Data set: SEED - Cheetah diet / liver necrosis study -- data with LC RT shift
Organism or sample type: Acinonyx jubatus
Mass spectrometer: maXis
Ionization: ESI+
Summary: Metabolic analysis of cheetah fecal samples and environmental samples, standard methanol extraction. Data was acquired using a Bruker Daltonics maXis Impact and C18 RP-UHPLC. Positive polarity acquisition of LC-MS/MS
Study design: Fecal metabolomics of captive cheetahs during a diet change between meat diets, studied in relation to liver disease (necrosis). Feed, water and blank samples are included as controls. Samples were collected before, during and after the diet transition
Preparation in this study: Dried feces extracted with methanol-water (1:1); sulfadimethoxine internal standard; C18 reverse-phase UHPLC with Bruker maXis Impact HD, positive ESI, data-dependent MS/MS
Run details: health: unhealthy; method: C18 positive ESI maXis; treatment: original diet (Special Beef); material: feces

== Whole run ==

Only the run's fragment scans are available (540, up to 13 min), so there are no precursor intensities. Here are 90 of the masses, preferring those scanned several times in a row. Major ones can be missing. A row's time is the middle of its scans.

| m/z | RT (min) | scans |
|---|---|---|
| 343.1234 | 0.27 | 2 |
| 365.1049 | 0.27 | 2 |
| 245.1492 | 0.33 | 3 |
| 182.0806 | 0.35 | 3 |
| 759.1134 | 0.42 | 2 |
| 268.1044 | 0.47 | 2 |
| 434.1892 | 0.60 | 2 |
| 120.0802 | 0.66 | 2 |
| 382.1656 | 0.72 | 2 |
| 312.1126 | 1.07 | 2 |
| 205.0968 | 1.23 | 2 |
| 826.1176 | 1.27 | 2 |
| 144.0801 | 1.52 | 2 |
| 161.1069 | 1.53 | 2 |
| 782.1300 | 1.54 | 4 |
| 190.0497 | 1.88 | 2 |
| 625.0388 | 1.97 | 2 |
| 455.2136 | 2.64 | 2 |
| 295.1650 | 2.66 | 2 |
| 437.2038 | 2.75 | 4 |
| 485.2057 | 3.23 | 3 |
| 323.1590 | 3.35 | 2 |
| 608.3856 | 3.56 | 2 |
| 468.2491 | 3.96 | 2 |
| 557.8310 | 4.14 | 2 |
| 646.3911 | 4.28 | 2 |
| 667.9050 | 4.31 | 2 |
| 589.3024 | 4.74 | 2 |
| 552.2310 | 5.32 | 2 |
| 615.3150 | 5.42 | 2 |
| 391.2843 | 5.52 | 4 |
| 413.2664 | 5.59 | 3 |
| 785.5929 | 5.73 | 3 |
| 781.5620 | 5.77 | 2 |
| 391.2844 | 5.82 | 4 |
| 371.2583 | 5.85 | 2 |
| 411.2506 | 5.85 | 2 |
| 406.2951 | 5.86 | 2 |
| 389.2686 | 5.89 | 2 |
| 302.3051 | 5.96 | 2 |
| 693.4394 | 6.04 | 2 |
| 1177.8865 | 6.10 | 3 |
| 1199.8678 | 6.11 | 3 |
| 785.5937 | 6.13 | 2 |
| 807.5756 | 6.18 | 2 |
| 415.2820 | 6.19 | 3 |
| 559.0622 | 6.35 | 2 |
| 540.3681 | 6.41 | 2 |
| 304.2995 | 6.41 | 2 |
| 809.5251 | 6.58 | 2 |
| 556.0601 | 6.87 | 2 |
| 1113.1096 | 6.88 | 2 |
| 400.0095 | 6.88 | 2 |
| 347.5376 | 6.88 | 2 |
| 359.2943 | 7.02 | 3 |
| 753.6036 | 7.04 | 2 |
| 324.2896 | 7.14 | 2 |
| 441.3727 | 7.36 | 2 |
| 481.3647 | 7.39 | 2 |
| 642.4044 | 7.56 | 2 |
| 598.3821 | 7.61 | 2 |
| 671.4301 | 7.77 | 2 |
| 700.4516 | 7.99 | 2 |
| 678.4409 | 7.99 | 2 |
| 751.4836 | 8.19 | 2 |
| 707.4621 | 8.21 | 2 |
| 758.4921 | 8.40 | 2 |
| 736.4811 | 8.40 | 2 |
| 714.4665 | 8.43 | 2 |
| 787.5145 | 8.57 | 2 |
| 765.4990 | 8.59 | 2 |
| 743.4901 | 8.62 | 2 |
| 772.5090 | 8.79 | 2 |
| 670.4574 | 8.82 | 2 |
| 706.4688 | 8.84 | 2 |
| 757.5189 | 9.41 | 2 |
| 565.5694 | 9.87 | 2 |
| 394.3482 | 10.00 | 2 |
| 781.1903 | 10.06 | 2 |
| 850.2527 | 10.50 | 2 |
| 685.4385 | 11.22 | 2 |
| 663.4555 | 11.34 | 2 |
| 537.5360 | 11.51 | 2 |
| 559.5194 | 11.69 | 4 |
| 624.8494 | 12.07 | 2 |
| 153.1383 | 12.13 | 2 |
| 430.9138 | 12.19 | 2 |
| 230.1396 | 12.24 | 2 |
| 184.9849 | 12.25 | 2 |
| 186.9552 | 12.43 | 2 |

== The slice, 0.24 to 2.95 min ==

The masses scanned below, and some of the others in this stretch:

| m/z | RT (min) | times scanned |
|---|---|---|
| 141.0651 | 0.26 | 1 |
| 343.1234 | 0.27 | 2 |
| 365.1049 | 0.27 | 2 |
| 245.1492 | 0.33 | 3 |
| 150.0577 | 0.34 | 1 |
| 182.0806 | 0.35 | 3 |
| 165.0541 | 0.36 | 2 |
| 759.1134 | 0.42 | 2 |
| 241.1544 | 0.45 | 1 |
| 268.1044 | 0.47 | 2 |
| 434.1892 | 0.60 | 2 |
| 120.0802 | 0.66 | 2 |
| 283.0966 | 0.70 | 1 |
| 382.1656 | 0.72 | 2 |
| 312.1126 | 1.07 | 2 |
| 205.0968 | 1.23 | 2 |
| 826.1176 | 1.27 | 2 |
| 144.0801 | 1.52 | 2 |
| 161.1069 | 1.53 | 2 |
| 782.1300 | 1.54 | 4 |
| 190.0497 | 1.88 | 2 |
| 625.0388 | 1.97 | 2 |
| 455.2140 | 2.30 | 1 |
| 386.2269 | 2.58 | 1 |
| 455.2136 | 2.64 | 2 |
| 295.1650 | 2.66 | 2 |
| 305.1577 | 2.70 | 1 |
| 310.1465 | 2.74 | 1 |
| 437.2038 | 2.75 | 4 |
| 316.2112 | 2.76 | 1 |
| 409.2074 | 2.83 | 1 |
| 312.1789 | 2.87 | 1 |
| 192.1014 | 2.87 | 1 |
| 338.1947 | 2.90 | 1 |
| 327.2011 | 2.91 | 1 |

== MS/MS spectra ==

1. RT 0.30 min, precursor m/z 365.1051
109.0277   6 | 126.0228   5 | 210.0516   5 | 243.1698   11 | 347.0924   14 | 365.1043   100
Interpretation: Best ion formula, uncertain: C12H22NaO11+. Confidence 0.54.
Possible structures for C12H22O11 [M+Na]+ (probability): Melibiose, O=CC(O)C(O)C(O)C(O)COC1OC(CO)C(O)C(O)C1O, p=0.27; not listed, p=0.73
Peak assignments: 365.1043 C12H22NaO11+ (precursor); 347.0924 C12H20NaO10+ (loss of H2O); 210.0516 C10H10O5+•; 109.0277 C6H5O2+

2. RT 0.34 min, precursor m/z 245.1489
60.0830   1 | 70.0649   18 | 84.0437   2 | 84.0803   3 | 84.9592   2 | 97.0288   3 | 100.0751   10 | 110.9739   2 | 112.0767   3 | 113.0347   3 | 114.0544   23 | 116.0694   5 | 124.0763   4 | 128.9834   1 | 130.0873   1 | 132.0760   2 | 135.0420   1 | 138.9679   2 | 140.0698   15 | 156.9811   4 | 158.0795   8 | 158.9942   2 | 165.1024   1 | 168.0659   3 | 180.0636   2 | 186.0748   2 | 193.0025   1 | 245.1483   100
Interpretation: Ion C11H21N2O4+, likely [M]+ of C11H21N2O4; structure open. Confidence 0.90. Likely class: Carboxylic acids and derivatives.
Possible structures for C11H21N2O4 [M]+ (probability): C[N+](C)(C)C(CO)C(=O)N1CCCC1C(=O)O (in silico), p=0.18; not listed, p=0.82
Peak assignments: 245.1483 C11H21N2O4+ (precursor); 186.0748 C8H12NO4+ (loss of C3H9N); 168.0659 C8H10NO3+; 165.1024 C9H13N2O+; 158.0795 C7H12NO3+ (loss of C4H9NO); 140.0698 C7H10NO2+; 124.0763 C7H10NO+; 116.0694 C5H10NO2+; 114.0544 C5H8NO2+; 113.0347 C4H5N2O2+; 100.0751 C5H10NO+; 97.0288 C5H5O2+; 84.0803 C5H10N+; 84.0437 C4H6NO+; 70.0649 C4H8N+

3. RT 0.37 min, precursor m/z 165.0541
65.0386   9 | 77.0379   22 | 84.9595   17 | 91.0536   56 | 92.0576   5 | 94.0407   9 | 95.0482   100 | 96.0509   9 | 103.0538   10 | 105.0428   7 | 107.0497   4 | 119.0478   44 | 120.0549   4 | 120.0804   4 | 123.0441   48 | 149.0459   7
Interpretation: The ion is C9H9O3+. Confidence 1.00.
Peak assignments: 123.0441 C7H7O2+ (loss of C2H2O); 119.0478 C8H7O+ (loss of CH2O2); 107.0497 C7H7O+ (loss of C2H2O2); 103.0538 C8H7+ (loss of CH2O3); 95.0482 C6H7O+ (loss of C3H2O2); 91.0536 C7H7+ (loss of C2H2O3); 77.0379 C6H5+ (loss of C3H4O3); 65.0386 C5H5+

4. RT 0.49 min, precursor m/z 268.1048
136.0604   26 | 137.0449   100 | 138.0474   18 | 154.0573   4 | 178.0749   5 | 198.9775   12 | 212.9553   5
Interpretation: Ion C10H14N5O4+, likely [M+H]+ of C10H13N5O4; structure open. Confidence 0.96. Likely class: Purine nucleosides.
Peak assignments: 137.0449 C5H5N4O+

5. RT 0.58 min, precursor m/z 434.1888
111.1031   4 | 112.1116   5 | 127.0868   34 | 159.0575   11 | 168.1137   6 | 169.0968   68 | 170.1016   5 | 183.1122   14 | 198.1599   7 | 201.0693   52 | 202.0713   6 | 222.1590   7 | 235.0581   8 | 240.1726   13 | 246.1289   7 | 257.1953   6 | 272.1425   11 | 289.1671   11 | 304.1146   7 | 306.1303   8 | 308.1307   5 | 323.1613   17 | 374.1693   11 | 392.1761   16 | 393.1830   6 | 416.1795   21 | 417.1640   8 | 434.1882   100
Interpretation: Ion C17H32N5O4S2+, likely [M+H]+ of C17H31N5O4S2; structure open. This scan alone may not settle the call. Confidence 0.81.
Peak assignments: 434.1882 C17H32N5O4S2+ (precursor); 416.1795 C17H30N5O3S2+ (loss of H2O); 392.1761 C15H30N5O3S2+ (loss of C2H2O); 306.1303 C12H24N3O2S2+; 304.1146 C12H22N3O2S2+; 289.1671 C12H25N4O2S+; 272.1425 C12H22N3O2S+; 257.1953 C12H25N4O2+; 246.1289 C15H20NS+; 222.1590 C12H20N3O+; 198.1599 C10H20N3O+; 183.1122 C9H15N2O2+; 169.0968 C8H13N2O2+; 159.0575 C6H11N2OS+; 127.0868 C6H11N2O+; 112.1116 C7H14N+

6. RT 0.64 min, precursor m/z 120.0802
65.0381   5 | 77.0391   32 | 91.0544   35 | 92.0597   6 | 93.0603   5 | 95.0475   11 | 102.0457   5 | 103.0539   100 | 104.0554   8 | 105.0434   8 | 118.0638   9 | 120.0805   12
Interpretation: The ion is C8H10N+. Confidence 1.00.
Peak assignments: 120.0805 C8H10N+ (precursor); 103.0539 C8H7+ (loss of NH3); 91.0544 C7H7+ (loss of CH3N); 77.0391 C6H5+ (loss of C2H5N); 65.0381 C5H5+ (loss of C3H5N)

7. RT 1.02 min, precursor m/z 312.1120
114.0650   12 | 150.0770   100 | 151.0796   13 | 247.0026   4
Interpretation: Best ion formula, uncertain: C12H18N5O3S+. Confidence 0.64.
Peak assignments: 150.0770 C6H8N5+; 114.0650 C4H8N3O+

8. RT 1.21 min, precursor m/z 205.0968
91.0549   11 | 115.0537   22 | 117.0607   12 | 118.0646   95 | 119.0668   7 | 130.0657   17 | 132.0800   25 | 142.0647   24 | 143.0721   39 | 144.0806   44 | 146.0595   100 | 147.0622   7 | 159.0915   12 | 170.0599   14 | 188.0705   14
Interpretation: Tryptophan, C11H12N2O2, [M+H]+, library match (level 2). SMILES NC(Cc1c[nH]c2ccccc12)C(=O)O.
Peak assignments: 188.0705 C11H10NO2+ (loss of NH3); 170.0599 C11H8NO+ (loss of H2O + NH3); 159.0915 C10H11N2+ tryptophan immonium; 146.0595 C9H8NO+ (loss of C2H5NO); 144.0806 C10H10N+ (loss of CH3NO2); 143.0721 C10H9N+•; 142.0647 C10H8N+ (loss of CH5NO2); 132.0800 C9H10N+ from *Cc1c[nH]c2ccccc12; 130.0657 C9H8N+ indolylmethyl (quinolinium); 118.0646 C8H8N+ from *c1c[nH]c2ccccc12; 115.0537 C9H7+ (loss of C2H6N2O2); 91.0549 C7H7+

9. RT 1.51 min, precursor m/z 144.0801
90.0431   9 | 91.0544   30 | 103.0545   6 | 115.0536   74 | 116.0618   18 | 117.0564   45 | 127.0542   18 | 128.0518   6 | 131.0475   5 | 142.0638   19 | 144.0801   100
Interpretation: The ion is C10H10N+. Confidence 1.00. Likely class: Indoles and derivatives.
Peak assignments: 144.0801 C10H10N+ (precursor); 127.0542 C10H7+ (loss of NH3); 117.0564 C8H7N+•; 116.0618 C9H8+•; 115.0536 C9H7+ (loss of CH3N); 103.0545 C8H7+ (loss of C2H3N); 91.0544 C7H7+ (loss of C3H3N)

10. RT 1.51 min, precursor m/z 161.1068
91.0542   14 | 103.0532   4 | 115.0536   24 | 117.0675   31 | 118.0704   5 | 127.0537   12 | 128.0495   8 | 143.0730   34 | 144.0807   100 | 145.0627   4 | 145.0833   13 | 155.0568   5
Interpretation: Likely Tryptamine, NCCc1c[nH]c2ccccc12 (C10H12N2, [M+H]+). Confidence 0.83. Likely class: Indoles and derivatives.
Possible structures for C10H12N2 [M+H]+ (probability): Tryptamine, NCCc1c[nH]c2ccccc12, p=0.83; not listed, p=0.17
Peak assignments: 144.0807 C10H10N+ (loss of NH3); 143.0730 C10H9N+•; 115.0536 C9H7+ (loss of CH6N2); 103.0532 C8H7+ (loss of C2H6N2); 91.0542 C7H7+ (loss of C3H6N2)

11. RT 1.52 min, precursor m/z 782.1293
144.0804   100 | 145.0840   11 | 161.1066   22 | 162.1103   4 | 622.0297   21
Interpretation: Low-mass fragments fit 161.1066 C10H13N2+, 144.0804 C10H10N+.

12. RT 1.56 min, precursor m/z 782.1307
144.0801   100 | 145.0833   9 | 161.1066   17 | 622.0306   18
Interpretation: Low-mass fragments fit 161.1066 C10H13N2+, 144.0801 C10H10N+.

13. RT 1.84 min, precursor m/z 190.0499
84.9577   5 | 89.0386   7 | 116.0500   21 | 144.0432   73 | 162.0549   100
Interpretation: Likely Kynurenic acid, O=C(O)c1cc(=O)c2ccccc2[nH]1 (C10H7NO3, [M+H]+). Confidence 0.78. Likely class: Quinolines and derivatives.
Possible structures for C10H7NO3 [M+H]+ (probability): Kynurenic acid, O=C(O)c1cc(=O)c2ccccc2[nH]1, p=0.78; 8-hydroxy-2-quinolinecarboxylic acid, O=C(O)c1ccc2cccc(O)c2n1, p=0.05; not listed, p=0.17
Peak assignments: 162.0549 C9H8NO2+ (loss of CO); 144.0432 C9H6NO+ (loss of CH2O2); 116.0500 C8H6N+ (loss of C2H2O3); 89.0386 C7H5+

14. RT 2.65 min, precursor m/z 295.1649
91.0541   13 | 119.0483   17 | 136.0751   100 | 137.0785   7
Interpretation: Putatively H-Tyr-Leu-OH (C15H22N2O4, [M+H]+): CC(C)CC(NC(=O)C(N)Cc1ccc(O)cc1)C(=O)O The spectrum does not separate it from H-Tyr-Ile-OH (CCC(C)C(NC(=O)C(N)Cc1ccc(O)cc1)C(=O)O). (Organic acids and derivatives / Carboxylic acids and derivatives).
Peak assignments: 136.0751 C8H10NO+; 119.0483 C8H7O+; 91.0541 C7H7+

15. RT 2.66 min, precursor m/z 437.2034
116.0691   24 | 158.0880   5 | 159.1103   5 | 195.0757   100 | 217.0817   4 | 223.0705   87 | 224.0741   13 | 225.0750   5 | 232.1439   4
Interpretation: Best ion formula, uncertain: C20H29N4O7+. Confidence 0.58.
Peak assignments: 232.1439 C13H18N3O+; 223.0705 C10H11N2O4+; 217.0817 C8H13N2O5+; 195.0757 C9H11N2O3+

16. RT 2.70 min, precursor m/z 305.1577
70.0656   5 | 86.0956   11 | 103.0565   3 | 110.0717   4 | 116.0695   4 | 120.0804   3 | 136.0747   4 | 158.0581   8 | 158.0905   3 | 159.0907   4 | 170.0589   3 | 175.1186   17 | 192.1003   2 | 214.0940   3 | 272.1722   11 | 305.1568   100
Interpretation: Neutral losses: C3H9NO2 to 214.0940. Low-mass fragments fit 159.0907 C10H11N2+, 120.0804 C8H10N+, 116.0695 C5H10NO2+, 86.0956 C5H12N+, 70.0656 C4H8N+. Commonly read as 159.0907 (tryptophan immonium), 120.0804 (phenylalanine immonium), 86.0956 (leucine or isoleucine immonium), though other structures fit.

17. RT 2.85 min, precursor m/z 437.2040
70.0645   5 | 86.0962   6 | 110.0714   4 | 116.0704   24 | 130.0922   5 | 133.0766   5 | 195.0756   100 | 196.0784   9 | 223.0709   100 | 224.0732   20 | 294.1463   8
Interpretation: Best ion formula, uncertain: C20H29N4O7+. Confidence 0.58.
Peak assignments: 223.0709 C10H11N2O4+; 195.0756 C9H11N2O3+; 133.0766 C8H9N2+; 116.0704 C5H10NO2+; 110.0714 C5H8N3+; 86.0962 C5H12N+; 70.0645 C4H8N+

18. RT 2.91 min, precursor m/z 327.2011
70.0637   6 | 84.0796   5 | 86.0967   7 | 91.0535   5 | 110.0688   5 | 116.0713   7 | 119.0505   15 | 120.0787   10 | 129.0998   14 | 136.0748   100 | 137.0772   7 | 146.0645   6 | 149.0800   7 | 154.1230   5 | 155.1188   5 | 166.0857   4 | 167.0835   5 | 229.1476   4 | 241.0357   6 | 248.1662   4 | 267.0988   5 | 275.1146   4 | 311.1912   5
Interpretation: Low-mass fragments fit 91.0535 C7H7+, 86.0967 C5H12N+, 84.0796 C5H10N+, 70.0637 C4H8N+.

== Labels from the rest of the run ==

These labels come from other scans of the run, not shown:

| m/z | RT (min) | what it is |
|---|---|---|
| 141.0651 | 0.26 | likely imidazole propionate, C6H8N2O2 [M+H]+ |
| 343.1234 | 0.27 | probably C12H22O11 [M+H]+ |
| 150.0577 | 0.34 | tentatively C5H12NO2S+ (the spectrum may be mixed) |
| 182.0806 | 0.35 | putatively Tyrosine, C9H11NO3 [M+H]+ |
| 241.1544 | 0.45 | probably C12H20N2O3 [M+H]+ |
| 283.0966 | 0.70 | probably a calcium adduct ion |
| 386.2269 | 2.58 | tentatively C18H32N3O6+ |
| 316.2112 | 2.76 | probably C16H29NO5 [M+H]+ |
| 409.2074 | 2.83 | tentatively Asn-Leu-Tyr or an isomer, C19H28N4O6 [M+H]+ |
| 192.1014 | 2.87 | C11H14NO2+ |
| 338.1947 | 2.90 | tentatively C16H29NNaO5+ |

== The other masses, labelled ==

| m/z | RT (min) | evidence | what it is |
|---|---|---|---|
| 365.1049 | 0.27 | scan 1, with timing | probably [M+Na]+ of the molecule that gives 343.1234 (C12H22O11) |
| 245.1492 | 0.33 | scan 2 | probably C11H21N2O4 [M]+ |
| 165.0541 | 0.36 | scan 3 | C9H9O3+ |
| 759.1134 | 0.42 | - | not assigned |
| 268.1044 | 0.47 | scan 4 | probably C10H13N5O4 [M+H]+ |
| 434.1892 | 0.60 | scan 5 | probably C17H31N5O4S2 [M+H]+ |
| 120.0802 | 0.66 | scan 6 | C8H10N+ |
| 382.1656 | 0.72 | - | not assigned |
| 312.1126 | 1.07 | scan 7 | tentatively C12H18N5O3S+ |
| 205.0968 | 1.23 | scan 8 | putatively Tryptophan, C11H12N2O2 [M+H]+ |
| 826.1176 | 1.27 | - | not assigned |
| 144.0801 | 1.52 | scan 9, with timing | probably [M+H-NH3]+ of the molecule that gives 161.1069 (likely Tryptamine) |
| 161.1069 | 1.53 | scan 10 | likely Tryptamine, C10H12N2 [M+H]+ |
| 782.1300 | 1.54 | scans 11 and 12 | not assigned |
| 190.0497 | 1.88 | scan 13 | likely Kynurenic acid, C10H7NO3 [M+H]+ |
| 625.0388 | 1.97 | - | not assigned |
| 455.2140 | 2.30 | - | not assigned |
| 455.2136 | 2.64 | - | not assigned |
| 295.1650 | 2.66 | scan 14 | putatively H-Tyr-Leu-OH or an isomer, C15H22N2O4 [M+H]+ |
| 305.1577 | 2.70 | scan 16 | not assigned |
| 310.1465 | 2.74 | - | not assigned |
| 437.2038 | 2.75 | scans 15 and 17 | tentatively C20H29N4O7+ |
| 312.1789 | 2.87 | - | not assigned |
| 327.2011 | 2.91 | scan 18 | not assigned |

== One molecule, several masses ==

- At 0.27 min, 2 masses probably come from one molecule, C12H22O11: 343.1234 [M+H]+ and 365.1049 [M+Na]+.
- At 1.53 min, 2 masses probably come from one molecule, likely Tryptamine (C10H12N2): 161.1069 [M+H]+ and 144.0801 [M+H-NH3]+.